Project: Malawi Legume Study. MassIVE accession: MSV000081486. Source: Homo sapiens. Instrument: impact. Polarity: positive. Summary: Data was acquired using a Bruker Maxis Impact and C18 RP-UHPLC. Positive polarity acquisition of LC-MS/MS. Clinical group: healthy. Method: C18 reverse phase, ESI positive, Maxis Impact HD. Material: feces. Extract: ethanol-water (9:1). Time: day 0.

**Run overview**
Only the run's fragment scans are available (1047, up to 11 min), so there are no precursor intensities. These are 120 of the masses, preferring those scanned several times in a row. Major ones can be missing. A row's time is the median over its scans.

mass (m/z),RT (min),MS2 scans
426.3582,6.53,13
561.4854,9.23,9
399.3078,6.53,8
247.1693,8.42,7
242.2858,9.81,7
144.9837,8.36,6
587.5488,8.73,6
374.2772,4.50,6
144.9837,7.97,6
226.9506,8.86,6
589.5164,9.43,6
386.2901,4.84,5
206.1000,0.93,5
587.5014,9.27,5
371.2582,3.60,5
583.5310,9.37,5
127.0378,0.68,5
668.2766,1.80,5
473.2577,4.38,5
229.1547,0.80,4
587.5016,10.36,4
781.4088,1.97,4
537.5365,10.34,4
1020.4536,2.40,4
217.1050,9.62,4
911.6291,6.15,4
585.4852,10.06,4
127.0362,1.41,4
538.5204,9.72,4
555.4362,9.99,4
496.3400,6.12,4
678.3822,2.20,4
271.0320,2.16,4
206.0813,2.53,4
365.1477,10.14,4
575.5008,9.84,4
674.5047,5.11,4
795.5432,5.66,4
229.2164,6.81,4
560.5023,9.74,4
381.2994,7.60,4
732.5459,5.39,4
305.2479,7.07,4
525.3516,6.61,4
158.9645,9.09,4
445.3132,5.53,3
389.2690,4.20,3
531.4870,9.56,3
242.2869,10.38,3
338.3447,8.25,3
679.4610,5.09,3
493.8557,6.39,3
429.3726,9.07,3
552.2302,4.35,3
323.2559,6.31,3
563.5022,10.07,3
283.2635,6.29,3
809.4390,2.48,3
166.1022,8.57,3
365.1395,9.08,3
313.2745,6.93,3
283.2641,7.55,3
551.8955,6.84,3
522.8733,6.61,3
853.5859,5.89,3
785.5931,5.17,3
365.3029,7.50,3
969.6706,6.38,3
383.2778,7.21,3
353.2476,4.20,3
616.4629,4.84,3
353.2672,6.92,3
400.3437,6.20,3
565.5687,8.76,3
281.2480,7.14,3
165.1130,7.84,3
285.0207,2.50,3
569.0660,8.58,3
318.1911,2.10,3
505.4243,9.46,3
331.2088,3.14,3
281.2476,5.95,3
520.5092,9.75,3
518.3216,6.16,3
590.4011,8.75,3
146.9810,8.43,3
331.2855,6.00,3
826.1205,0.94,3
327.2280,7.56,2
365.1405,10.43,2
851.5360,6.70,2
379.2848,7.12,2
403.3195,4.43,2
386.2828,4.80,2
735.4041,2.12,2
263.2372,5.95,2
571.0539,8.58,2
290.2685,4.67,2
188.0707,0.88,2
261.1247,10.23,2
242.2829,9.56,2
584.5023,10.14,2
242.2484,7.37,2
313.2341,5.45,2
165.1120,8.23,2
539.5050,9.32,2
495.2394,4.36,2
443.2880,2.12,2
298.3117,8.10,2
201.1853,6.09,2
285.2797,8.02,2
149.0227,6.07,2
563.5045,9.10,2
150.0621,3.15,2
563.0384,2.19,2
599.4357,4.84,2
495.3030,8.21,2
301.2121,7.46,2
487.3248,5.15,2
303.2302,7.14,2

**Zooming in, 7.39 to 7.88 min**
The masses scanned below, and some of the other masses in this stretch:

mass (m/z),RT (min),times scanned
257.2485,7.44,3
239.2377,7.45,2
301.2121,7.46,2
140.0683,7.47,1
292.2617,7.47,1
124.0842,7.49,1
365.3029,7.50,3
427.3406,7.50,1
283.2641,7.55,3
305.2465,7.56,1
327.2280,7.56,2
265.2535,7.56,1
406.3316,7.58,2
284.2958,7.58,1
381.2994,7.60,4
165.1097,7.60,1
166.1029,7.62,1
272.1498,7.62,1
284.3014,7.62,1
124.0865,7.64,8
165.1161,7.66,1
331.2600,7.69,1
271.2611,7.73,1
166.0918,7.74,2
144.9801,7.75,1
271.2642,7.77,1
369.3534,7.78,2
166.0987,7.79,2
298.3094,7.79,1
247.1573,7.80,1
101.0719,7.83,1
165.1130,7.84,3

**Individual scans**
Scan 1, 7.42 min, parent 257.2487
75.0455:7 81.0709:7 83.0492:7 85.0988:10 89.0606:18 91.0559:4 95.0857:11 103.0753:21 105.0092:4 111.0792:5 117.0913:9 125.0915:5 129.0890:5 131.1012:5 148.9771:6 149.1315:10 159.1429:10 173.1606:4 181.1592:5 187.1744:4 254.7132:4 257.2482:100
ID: Composition C16H33O2+; not identified further.

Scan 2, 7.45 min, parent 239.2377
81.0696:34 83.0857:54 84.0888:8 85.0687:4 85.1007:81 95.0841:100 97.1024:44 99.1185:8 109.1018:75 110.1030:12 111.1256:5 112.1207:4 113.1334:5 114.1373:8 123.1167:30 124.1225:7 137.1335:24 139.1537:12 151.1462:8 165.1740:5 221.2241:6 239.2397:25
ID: Composition C16H31O+; not identified further. Estimated probability 1.00. Class: Fatty Acyls.
Peak assignments:
  81.0696 C6H9+ (C10H22O lost)
  83.0857 C6H11+ (C10H20O lost)
  85.1007 C6H13+ (C10H18O lost)
  97.1024 C7H13+ (C9H18O lost)
  109.1018 C8H13+ (C8H18O lost)
  113.1334 C8H17+ (C8H14O lost)
  123.1167 C9H15+ (C7H16O lost)
  137.1335 C10H17+ (C6H14O lost)
  239.2397 precursor

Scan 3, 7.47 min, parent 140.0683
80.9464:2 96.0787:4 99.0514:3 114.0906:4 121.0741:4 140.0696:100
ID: Best ion formula, uncertain: C5H11NNaO2+.

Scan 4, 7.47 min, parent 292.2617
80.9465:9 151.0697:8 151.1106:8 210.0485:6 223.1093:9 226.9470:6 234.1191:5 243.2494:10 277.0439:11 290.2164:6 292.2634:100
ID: Best ion formula, uncertain: C17H35NNaO+. This ion alone may not settle the call.

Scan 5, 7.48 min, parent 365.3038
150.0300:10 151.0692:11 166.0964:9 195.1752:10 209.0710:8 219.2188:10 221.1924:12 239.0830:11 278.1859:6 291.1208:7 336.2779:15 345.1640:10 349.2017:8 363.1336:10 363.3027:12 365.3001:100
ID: Best ion formula, uncertain: C23H41O3+. A better scan would help confirm this.

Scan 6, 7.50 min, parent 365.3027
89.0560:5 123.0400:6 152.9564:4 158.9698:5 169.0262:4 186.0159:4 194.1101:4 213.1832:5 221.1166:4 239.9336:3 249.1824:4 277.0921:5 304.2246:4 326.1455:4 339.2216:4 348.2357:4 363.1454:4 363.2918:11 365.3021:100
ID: Best ion formula, uncertain: C23H41O3+. A better scan would help confirm this.

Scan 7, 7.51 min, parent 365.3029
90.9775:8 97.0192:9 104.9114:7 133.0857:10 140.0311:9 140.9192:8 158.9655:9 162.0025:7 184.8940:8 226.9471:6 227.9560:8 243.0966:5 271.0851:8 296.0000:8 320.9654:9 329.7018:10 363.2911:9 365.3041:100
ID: Best ion formula, uncertain: C23H41O3+. A better scan would help confirm this.

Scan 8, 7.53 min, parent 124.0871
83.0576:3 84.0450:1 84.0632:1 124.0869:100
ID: Best ion formula, uncertain: C6H10N3+. A better scan would help confirm this.

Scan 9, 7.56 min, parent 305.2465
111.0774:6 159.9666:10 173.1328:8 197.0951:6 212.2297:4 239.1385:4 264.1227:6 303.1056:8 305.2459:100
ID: Best ion formula, uncertain: C20H33O2+. A better scan would help confirm this.

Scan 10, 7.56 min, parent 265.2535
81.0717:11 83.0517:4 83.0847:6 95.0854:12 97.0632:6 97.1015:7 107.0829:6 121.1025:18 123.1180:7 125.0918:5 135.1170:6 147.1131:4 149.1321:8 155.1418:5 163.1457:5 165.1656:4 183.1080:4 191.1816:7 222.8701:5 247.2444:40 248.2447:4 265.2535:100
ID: Composition C18H33O+; not identified further. A better scan would help confirm this.

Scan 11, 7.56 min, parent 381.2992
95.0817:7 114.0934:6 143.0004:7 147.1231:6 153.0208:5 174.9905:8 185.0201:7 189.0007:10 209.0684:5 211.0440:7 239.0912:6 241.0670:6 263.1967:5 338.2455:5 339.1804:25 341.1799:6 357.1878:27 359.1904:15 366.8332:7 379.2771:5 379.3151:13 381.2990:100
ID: Best ion formula, uncertain: C23H41O4+. A better scan would help confirm this.

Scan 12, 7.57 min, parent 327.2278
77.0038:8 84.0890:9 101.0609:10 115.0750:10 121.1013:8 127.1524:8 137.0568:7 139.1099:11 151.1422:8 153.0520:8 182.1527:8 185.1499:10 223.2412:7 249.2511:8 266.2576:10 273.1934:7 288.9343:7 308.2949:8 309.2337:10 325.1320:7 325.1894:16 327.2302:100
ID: Best ion formula, uncertain: C20H32NaO2+. This ion alone may not settle the call.

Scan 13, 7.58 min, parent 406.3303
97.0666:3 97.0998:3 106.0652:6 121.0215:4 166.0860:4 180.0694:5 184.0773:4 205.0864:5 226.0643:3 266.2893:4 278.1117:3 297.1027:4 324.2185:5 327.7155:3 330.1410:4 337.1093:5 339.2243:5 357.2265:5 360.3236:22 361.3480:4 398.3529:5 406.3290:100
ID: Best ion formula, uncertain: C25H44NO3+. A better scan would help confirm this.

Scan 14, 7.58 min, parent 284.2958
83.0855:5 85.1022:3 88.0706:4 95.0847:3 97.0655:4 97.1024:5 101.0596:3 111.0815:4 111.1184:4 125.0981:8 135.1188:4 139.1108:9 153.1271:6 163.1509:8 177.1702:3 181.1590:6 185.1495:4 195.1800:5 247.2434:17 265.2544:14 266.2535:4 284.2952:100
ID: Best ion formula, uncertain: C18H38NO+.

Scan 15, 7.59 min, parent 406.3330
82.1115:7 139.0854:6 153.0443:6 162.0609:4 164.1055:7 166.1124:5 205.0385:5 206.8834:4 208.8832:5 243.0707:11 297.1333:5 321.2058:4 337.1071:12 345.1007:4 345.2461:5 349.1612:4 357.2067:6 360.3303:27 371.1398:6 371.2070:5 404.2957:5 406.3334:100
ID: Best ion formula, uncertain: C25H44NO3+. A better scan would help confirm this.

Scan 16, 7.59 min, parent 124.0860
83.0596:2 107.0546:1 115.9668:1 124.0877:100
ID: Best ion formula, uncertain: C6H10N3+. A better scan would help confirm this. Estimated probability 0.75.
Peak assignments:
  83.0596 C4H7N2+ (C2H3N lost)
  124.0877 precursor

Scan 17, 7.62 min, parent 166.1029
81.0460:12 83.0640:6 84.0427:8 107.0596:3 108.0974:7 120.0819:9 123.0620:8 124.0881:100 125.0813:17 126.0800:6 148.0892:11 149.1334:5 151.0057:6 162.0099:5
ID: Unknown.

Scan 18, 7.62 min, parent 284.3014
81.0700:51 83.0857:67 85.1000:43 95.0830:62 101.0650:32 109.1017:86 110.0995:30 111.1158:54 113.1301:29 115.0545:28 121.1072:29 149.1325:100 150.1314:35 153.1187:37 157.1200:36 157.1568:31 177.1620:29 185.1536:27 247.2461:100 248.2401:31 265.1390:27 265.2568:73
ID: Low-mass fragments fit 83.0857 C6H11+, 81.0700 C6H9+.

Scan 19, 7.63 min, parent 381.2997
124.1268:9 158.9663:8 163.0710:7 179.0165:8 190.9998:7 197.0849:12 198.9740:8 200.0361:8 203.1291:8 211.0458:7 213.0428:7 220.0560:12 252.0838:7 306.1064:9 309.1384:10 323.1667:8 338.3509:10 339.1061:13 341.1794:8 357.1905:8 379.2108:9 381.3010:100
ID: Best ion formula, uncertain: C23H41O4+. A better scan would help confirm this.

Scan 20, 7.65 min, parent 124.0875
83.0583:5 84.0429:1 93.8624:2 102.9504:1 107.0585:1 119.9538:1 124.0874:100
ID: Best ion formula, uncertain: C6H10N3+. A better scan would help confirm this.

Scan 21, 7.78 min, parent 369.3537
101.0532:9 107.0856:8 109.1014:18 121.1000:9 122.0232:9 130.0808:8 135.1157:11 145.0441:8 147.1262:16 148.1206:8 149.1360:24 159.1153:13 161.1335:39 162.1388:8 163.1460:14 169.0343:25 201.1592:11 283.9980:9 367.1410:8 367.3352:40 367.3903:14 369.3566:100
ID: Low-mass fragments fit 161.1335 C12H17+, 109.1014 C8H13+, 107.0856 C8H11+.

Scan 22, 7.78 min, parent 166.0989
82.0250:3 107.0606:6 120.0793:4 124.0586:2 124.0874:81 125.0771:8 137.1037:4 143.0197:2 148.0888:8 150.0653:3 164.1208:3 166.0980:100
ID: Best ion formula, uncertain: C8H12N3O+. A better scan would help confirm this. Estimated probability 0.58.
Peak assignments:
  107.0606 C6H7N2+ (C2H5NO lost)
  124.0874 C6H10N3+ (C2H2O lost)
  166.0980 precursor
Ranked candidates for C8H11N3O [M+H]+:
  N-(2,5-dimethylpyrimidin-4-yl)acetamide, CC(=O)Nc1nc(C)ncc1C (in silico) 4%
  N-(2,6-dimethylpyrimidin-4-yl)acetamide, CC(=O)Nc1cc(C)nc(C)n1 (in silico) 3%
  N-(4,6-dimethylpyrimidin-2-yl)acetamide, CC(=O)Nc1nc(C)cc(C)n1 3%
  not listed 90%

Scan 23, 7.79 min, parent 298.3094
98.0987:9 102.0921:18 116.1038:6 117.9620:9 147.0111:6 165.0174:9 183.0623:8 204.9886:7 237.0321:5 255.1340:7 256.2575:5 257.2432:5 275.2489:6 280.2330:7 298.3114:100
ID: Best ion formula, uncertain: C19H40NO+.

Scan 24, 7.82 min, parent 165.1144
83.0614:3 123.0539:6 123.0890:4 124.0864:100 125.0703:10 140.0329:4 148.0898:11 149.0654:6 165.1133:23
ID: Best ion formula, uncertain: C8H13N4+. A better scan would help confirm this. Estimated probability 0.70.
Peak assignments:
  124.0864 C6H10N3+ (C2H3N lost)
  165.1133 precursor

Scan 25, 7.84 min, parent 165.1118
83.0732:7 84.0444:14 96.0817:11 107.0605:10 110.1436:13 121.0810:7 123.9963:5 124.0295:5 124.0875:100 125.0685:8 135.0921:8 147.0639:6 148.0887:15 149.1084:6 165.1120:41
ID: Low-mass fragments fit 96.0817 C6H10N+.

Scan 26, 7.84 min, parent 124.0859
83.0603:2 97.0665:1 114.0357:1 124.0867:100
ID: Best ion formula, uncertain: C6H10N3+. A better scan would help confirm this.

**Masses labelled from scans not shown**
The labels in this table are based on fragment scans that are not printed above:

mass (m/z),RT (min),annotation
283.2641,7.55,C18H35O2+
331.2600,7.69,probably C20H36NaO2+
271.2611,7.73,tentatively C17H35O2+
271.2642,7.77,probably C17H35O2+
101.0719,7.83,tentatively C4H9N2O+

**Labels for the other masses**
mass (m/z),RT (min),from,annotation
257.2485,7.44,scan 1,probably C16H33O2+
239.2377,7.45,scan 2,C16H31O+
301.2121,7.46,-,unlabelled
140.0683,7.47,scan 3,tentatively C5H11NNaO2+
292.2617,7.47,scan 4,tentatively C17H35NNaO+
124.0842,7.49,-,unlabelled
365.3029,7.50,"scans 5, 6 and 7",tentatively C23H41O3+
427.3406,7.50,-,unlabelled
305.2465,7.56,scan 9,tentatively C20H33O2+
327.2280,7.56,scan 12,tentatively C20H32NaO2+
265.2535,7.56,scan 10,probably C18H33O+
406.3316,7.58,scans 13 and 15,tentatively C25H44NO3+
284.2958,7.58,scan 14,tentatively C18H38NO+
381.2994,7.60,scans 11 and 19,tentatively C23H41O4+
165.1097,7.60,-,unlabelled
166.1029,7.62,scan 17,unlabelled
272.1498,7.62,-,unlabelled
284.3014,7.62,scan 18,unlabelled
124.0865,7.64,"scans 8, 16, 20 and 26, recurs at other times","tentatively C6H10N3+ (perhaps background, or a peak's tail)"
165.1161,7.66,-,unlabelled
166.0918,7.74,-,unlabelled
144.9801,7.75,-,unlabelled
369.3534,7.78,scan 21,unlabelled
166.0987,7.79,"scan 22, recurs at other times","tentatively C8H12N3O+ (perhaps background, or a peak's tail)"
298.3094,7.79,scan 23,tentatively C19H40NO+
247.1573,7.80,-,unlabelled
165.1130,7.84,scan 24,tentatively C8H13N4+